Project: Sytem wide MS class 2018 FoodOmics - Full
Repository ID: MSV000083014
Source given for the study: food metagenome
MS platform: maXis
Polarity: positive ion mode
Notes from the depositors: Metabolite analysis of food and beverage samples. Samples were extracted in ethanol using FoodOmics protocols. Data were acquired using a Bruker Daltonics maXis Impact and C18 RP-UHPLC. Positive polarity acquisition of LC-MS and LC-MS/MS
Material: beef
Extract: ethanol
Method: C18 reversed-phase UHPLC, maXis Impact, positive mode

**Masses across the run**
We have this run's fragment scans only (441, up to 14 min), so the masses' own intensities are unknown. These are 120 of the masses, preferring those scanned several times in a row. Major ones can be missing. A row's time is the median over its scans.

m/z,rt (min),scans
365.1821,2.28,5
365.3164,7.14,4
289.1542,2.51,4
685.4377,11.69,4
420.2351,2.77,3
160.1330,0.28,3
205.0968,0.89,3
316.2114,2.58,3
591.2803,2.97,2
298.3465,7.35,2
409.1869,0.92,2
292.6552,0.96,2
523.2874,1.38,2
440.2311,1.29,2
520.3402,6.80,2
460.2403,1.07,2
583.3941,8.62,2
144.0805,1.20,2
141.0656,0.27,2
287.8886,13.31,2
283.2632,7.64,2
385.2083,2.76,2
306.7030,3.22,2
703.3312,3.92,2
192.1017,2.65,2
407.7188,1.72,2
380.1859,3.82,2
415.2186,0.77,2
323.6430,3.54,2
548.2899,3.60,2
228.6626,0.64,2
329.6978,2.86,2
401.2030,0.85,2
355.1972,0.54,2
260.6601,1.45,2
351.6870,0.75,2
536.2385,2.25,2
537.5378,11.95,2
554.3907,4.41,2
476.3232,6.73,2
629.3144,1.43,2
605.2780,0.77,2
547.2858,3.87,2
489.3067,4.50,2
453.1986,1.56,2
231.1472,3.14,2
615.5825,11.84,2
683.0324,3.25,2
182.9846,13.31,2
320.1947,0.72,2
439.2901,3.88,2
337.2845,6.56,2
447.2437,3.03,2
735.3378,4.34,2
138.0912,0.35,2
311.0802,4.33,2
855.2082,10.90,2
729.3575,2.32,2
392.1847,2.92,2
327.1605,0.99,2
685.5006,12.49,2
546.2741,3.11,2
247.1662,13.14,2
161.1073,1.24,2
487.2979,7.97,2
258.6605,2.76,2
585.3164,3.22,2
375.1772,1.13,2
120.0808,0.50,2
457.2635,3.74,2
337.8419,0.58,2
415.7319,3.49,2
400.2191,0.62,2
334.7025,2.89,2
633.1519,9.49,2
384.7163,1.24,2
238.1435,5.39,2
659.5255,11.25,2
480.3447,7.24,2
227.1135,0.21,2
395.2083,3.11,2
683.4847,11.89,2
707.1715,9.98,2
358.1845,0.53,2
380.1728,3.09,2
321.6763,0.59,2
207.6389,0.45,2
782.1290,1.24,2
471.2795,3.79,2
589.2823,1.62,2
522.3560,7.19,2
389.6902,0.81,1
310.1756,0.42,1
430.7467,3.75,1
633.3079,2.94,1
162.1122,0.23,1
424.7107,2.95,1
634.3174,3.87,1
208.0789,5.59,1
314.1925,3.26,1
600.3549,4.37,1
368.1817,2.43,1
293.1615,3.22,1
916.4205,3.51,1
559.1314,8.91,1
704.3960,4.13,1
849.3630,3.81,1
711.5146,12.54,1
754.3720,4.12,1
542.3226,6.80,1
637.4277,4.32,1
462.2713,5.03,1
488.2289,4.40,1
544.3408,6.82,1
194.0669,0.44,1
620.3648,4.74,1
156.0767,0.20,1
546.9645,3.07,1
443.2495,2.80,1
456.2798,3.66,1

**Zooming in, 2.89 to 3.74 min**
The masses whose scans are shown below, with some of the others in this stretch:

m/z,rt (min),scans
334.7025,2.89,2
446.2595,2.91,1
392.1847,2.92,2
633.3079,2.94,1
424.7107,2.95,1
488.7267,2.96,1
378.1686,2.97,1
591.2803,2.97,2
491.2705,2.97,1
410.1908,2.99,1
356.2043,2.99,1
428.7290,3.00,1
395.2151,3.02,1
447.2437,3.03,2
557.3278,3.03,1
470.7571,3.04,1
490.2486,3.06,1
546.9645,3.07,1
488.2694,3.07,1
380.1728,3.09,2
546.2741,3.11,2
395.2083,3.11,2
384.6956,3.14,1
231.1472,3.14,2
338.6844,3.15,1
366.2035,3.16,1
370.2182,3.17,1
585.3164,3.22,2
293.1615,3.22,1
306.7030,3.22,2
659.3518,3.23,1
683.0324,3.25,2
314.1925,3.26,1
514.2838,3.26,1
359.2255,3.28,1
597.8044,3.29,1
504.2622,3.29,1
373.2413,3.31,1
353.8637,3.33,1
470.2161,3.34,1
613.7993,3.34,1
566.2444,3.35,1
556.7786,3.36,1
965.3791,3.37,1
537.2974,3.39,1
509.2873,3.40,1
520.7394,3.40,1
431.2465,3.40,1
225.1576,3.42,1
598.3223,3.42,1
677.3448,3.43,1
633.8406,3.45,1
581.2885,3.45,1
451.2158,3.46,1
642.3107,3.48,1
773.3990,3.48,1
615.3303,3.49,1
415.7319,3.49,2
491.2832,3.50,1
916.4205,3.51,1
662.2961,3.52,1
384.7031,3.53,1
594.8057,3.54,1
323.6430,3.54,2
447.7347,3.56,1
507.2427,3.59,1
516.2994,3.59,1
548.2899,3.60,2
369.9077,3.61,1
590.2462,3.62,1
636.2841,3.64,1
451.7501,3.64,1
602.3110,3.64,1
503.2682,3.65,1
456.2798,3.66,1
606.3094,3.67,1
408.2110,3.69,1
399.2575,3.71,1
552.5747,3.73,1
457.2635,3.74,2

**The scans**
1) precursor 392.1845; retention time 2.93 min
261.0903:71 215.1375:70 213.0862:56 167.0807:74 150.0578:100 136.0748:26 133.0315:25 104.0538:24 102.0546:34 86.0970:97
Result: [M+H]+ of C16H29N3O6S; a weak lead is Ile-Met-Glu, CCC(C)C(N)C(=O)NC(CCSC)C(=O)NC(CCC(=O)O)C(=O)O or something close to it. Estimated probability 0.51. Likely class: Polypeptides.
Fragment ions: m/z 261.0903 C10H17N2O4S+ (C6H13NO2 lost) | m/z 213.0862 C9H13N2O4+ (C7H17NO2S lost) | m/z 150.0578 C5H12NO2S+ | m/z 133.0315 C5H9O2S+ | m/z 104.0538 C4H10NS+ | m/z 102.0546 C4H8NO2+ | m/z 86.0970 C5H12N+

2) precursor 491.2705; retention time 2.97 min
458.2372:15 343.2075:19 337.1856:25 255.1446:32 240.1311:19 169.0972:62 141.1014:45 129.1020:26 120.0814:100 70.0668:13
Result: Small ions: 120.0814 C8H10N+. No confident formula. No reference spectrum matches.

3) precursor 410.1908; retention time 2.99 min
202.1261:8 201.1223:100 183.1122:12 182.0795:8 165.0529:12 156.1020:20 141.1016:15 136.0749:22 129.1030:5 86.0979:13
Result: The ion is C19H28N3O7+.

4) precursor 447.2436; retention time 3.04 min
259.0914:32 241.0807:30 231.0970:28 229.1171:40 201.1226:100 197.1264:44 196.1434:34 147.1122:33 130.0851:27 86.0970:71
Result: C19H35N4O8+; most likely C19H34N4O8 as [M+H]+. No structure assigned. A better scan would help confirm this. Estimated probability 0.81.
Fragment ions: m/z 259.0914 C10H15N2O6+ (C9H20N2O2 lost) | m/z 231.0970 C9H15N2O5+ | m/z 201.1226 C9H17N2O3+ | m/z 147.1122 C6H15N2O2+ | m/z 86.0970 C5H12N+

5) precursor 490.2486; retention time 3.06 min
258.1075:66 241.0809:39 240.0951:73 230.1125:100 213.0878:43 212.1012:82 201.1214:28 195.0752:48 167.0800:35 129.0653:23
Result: Small ions: 129.0653 C5H9N2O2+. No confident formula. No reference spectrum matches.

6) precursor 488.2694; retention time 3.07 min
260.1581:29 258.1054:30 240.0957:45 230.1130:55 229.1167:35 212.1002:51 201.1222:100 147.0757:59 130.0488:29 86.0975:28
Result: Small ions: 86.0975 C5H12N+. No confident formula. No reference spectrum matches.

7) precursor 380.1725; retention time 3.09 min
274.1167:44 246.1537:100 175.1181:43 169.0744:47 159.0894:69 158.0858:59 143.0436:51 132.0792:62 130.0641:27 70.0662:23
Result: Formula C17H22FN5O4 ([M+H]+), rings plus double bonds: 9. No structure assigned.
Fragment ions: m/z 246.1537 C15H19FN2+• | m/z 70.0662 C4H8N+

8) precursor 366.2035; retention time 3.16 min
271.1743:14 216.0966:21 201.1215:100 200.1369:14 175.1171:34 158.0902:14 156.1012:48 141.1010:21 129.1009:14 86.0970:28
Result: Tentative composition C18H28N3O5+.

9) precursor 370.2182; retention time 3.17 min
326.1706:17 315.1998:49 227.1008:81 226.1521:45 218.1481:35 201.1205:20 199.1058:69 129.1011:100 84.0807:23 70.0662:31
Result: Small ions: 84.0807 C5H10N+, 70.0662 C4H8N+. No confident formula. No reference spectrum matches.

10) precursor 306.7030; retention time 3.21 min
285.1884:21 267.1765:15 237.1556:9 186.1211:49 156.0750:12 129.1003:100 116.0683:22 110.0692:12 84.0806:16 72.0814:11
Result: Small ions: 84.0806 C5H10N+, 72.0814 C4H10N+. No confident formula. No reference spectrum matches.

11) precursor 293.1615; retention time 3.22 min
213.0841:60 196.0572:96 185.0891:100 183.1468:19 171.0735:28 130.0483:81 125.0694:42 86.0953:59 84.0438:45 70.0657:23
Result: Small ions: 84.0438 C4H6NO+, 70.0657 C4H8N+. No confident formula. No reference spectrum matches.

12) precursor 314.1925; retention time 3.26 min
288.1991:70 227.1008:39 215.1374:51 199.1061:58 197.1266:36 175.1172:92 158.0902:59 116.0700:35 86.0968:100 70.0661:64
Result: Small ions: 116.0700 C5H10NO2+, 86.0968 C5H12N+, 70.0661 C4H8N+. No confident formula. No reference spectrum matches.

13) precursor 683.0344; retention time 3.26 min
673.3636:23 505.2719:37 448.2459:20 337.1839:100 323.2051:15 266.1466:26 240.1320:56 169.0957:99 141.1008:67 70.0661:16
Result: Small ions: 70.0661 C4H8N+. No confident formula. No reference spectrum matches.

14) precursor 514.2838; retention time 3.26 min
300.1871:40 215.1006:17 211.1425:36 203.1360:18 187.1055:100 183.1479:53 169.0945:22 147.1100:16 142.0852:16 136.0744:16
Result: No confident formula. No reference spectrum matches.

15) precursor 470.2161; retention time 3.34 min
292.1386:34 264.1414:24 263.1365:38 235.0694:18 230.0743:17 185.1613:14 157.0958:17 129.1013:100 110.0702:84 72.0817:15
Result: Small ions: 72.0817 C4H10N+. No confident formula. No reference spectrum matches.

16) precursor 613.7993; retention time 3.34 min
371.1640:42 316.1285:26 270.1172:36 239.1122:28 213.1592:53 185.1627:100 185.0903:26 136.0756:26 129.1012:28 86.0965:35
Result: Small ions: 86.0965 C5H12N+. No confident formula. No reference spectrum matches.

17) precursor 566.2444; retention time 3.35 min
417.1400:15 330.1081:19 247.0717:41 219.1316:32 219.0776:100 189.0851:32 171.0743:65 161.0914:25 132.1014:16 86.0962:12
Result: C22H40N5O10S+; most likely C22H39N5O10S as [M+H]+. No structure assigned. Estimated probability 0.97. Likely class: Carboxylic acids and derivatives.
Fragment ions: m/z 330.1081 C8H20N5O7S+ | m/z 219.0776 C11H11N2O3+ | m/z 171.0743 C5H9N5O2+• | m/z 132.1014 C6H14NO2+ | m/z 86.0962 C5H12N+

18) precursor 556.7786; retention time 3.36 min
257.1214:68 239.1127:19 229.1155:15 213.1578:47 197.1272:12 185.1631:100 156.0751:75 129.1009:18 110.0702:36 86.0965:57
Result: Small ions: 86.0965 C5H12N+. No confident formula. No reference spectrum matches.

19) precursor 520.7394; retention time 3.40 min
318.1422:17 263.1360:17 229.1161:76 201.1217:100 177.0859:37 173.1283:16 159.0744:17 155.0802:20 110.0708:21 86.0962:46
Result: Small ions: 110.0708 C5H8N3+, 86.0962 C5H12N+. No confident formula. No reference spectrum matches.

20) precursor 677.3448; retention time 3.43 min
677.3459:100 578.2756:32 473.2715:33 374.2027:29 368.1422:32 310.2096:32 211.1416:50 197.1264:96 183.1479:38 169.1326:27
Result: No confident formula. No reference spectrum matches.

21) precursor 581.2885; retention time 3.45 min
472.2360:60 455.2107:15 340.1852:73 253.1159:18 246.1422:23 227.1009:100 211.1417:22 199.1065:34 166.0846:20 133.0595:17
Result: No confident formula. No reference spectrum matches.

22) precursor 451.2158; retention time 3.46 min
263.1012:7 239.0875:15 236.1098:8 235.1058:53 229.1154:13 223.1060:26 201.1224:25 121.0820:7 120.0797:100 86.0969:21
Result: Tentative composition C19H32N4NaO7+. This ion alone may not settle the call. Estimated probability 0.60.
Fragment ions: m/z 263.1012 C11H16N2NaO4+ (C8H16N2O3 lost) | m/z 239.0875 C7H15N2O7+ | m/z 235.1058 C10H16N2NaO3+ | m/z 223.1060 C9H16N2NaO3+ | m/z 201.1224 C7H18N2NaO3+ | m/z 86.0969 C5H12N+

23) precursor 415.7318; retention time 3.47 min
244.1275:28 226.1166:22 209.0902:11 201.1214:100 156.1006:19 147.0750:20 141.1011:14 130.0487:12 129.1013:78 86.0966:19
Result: Small ions: 86.0966 C5H12N+. No confident formula. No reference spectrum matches.

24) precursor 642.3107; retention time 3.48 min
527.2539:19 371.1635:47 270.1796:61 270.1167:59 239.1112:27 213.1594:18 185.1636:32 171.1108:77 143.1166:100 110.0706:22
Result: Tentative composition C30H45N5NaO9+. This ion alone may not settle the call. Estimated probability 0.70.
Fragment ions: m/z 527.2539 C27H35N4O7+ | m/z 371.1635 C23H24NaO3+ | m/z 270.1796 C11H25N3NaO3+ | m/z 270.1167 C8H17N5NaO4+ | m/z 239.1112 C8H16N4NaO3+ | m/z 213.1594 C11H21N2O2+ | m/z 171.1108 C6H16N2NaO2+

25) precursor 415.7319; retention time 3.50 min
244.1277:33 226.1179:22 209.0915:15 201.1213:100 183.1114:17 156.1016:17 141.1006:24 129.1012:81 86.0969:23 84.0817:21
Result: Small ions: 86.0969 C5H12N+, 84.0817 C5H10N+. No confident formula. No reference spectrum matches.

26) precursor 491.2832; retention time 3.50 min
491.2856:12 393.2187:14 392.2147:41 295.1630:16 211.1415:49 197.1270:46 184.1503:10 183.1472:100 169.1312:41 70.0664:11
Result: C25H39N4O6+; most likely C25H38N4O6 as [M+H]+. No structure assigned.

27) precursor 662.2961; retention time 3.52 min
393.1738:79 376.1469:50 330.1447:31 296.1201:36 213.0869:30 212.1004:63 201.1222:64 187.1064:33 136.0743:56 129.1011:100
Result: No confident formula. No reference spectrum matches.

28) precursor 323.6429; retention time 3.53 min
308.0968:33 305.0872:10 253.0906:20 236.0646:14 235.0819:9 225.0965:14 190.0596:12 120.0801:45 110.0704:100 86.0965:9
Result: Small ions: 120.0801 C8H10N+, 86.0965 C5H12N+. No confident formula. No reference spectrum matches.

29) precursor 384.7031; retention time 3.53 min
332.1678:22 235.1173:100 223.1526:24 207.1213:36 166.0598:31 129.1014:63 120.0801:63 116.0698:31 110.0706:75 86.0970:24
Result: Small ions: 120.0801 C8H10N+, 116.0698 C5H10NO2+, 110.0706 C5H8N3+, 86.0970 C5H12N+. No confident formula. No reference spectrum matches.

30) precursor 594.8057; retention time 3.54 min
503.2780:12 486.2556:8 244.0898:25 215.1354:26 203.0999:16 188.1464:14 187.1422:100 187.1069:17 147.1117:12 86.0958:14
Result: Small ions: 86.0958 C5H12N+. No confident formula. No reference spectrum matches.

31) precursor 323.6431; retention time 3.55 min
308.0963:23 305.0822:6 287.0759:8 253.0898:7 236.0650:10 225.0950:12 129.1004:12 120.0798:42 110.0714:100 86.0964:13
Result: Small ions: 86.0964 C5H12N+. No confident formula. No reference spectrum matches.

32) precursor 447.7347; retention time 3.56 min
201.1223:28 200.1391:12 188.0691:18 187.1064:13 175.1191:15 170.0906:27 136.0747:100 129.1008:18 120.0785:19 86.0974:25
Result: Small ions: 86.0974 C5H12N+. No confident formula. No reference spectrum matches.

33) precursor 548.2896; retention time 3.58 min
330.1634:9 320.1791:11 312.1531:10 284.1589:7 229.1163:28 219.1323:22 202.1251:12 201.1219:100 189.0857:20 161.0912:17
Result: C23H42N5O10+; most likely C23H41N5O10 as [M+H]+. No structure assigned. Estimated probability 0.99.
Fragment ions: m/z 330.1634 C9H24N5O8+ | m/z 229.1163 C8H15N5O3+•

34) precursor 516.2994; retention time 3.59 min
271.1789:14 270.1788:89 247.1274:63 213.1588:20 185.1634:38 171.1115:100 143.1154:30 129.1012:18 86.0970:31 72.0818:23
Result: C23H42N5O8+; most likely C23H41N5O8 as [M+H]+. No structure assigned. Estimated probability 0.98.
Fragment ions: m/z 270.1788 C8H24N5O5+ | m/z 86.0970 C5H12N+ | m/z 72.0818 C4H10N+

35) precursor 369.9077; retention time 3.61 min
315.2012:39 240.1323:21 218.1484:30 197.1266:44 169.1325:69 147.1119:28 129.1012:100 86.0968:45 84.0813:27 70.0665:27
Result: Small ions: 86.0968 C5H12N+, 84.0813 C5H10N+. No confident formula. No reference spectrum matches.

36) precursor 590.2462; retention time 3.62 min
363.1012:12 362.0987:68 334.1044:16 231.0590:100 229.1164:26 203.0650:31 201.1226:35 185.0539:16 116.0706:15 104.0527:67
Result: Small ions: 116.0706 C5H10NO2+. No confident formula. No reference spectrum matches.

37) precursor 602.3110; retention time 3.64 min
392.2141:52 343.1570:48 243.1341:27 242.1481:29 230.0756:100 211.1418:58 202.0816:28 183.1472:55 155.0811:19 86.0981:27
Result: C25H44N7O10+; most likely C25H43N7O10 as [M+H]+. No structure assigned. A better scan would help confirm this. Estimated probability 0.80.
Fragment ions: m/z 392.2141 C15H30N5O7+ | m/z 343.1570 C9H23N6O8+ | m/z 243.1341 C11H19N2O4+ | m/z 242.1481 C9H18N6O2+• | m/z 202.0816 C7H12N3O4+ | m/z 155.0811 C7H11N2O2+

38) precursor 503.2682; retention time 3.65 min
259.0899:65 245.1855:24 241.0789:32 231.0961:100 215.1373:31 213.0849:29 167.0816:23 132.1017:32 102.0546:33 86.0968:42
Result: C22H39N4O9+; most likely C22H38N4O9 as [M+H]+. No structure assigned. Estimated probability 0.95.
Fragment ions: m/z 245.1855 C12H25N2O3+ | m/z 241.0789 C5H13N4O7+ | m/z 167.0816 C8H11N2O2+ | m/z 132.1017 C6H14NO2+ | m/z 102.0546 C4H8NO2+ | m/z 86.0968 C5H12N+

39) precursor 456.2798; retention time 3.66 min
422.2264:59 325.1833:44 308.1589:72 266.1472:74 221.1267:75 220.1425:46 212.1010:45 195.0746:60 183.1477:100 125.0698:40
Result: C21H38N5O6+; most likely C21H37N5O6 as [M+H]+. No structure assigned. Estimated probability 0.99.
Chance of each structure for C21H37N5O6 [M+H]+: CC(C)CC(NC(=O)C(CC(C)C)NC(=O)C1CCCN1C(=O)C(N)CC(N)=O)C(=O)O (in silico): 6% | CCC(C)C(NC(=O)C(CC(C)C)NC(=O)C1CCCN1C(=O)C(N)CC(N)=O)C(=O)O (in silico): 4% | CCC(C)C(NC(=O)C1CCCN1C(=O)C(N)CC(N)=O)C(=O)NC(CC(C)C)C(=O)O (in silico): 3% | something else: 87%
Fragment ions: m/z 266.1472 C8H20N5O5+ (C13H18O lost)

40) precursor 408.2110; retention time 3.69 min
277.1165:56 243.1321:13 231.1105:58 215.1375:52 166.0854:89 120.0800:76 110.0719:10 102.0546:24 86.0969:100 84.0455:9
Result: Tentative composition C20H30N3O6+. A better scan would help confirm this. Estimated probability 0.68.
Chance of each structure for C20H29N3O6 [M+H]+: Ile-Glu-Phe, CCC(C)C(N)C(=O)NC(CCC(=O)O)C(=O)NC(Cc1ccccc1)C(=O)O: 21% | Leu-Glu-Phe, CC(C)CC(N)C(=O)NC(CCC(=O)O)C(=O)NC(Cc1ccccc1)C(=O)O: 6% | something else: 73%
Fragment ions: m/z 120.0800 C8H10N+ | m/z 110.0719 C5H8N3+ | m/z 102.0546 C4H8NO2+ | m/z 86.0969 C5H12N+

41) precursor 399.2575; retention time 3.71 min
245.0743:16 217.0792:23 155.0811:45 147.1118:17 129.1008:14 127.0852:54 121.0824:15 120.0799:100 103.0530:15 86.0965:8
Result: Small ions: 86.0965 C5H12N+. No confident formula. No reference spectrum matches.

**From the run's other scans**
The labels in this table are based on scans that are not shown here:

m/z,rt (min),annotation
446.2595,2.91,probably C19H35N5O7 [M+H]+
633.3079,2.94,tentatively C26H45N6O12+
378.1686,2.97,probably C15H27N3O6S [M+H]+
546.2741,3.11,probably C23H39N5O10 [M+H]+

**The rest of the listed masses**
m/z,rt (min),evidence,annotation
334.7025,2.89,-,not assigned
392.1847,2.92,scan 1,"tentatively Ile-Met-Glu or an isomer, C16H29N3O6S [M+H]+"
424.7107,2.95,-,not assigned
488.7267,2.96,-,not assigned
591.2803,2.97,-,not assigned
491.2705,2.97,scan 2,not assigned
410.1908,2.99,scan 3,probably C19H28N3O7+
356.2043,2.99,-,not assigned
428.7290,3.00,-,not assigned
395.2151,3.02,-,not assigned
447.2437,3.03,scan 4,probably C19H34N4O8 [M+H]+
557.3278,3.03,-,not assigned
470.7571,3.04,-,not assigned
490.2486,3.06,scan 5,not assigned
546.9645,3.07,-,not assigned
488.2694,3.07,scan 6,not assigned
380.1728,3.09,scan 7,probably C17H22FN5O4 [M+H]+
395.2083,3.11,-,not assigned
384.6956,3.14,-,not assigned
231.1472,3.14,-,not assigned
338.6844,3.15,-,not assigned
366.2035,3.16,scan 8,tentatively C18H28N3O5+
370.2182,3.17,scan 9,not assigned
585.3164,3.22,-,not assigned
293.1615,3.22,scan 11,not assigned
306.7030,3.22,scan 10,not assigned
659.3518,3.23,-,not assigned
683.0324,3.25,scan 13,not assigned
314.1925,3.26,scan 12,not assigned
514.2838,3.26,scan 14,not assigned
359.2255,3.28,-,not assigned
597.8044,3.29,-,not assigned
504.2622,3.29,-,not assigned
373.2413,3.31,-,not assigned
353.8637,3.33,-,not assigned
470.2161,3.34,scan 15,not assigned
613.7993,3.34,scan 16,not assigned
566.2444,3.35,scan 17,probably C22H39N5O10S [M+H]+
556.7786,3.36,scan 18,not assigned
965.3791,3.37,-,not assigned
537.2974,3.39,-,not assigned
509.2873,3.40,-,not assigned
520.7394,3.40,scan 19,not assigned
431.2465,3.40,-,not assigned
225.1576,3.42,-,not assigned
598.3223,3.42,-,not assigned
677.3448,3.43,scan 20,not assigned
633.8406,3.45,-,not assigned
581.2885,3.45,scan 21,not assigned
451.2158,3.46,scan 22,tentatively C19H32N4NaO7+
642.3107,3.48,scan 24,tentatively C30H45N5NaO9+
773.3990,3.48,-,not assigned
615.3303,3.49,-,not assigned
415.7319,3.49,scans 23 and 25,not assigned
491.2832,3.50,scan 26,probably C25H38N4O6 [M+H]+
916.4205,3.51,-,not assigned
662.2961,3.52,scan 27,not assigned
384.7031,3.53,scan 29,not assigned
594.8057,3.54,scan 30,not assigned
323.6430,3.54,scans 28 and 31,not assigned
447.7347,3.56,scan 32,not assigned
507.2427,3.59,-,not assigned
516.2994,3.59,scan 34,probably C23H41N5O8 [M+H]+
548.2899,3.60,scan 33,probably C23H41N5O10 [M+H]+
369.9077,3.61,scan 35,not assigned
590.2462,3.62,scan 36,not assigned
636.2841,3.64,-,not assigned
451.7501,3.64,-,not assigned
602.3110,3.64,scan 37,probably C25H43N7O10 [M+H]+
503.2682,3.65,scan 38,probably C22H38N4O9 [M+H]+
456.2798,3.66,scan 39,probably C21H37N5O6 [M+H]+
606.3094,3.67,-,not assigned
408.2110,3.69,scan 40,tentatively C20H30N3O6+
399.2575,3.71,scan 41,not assigned
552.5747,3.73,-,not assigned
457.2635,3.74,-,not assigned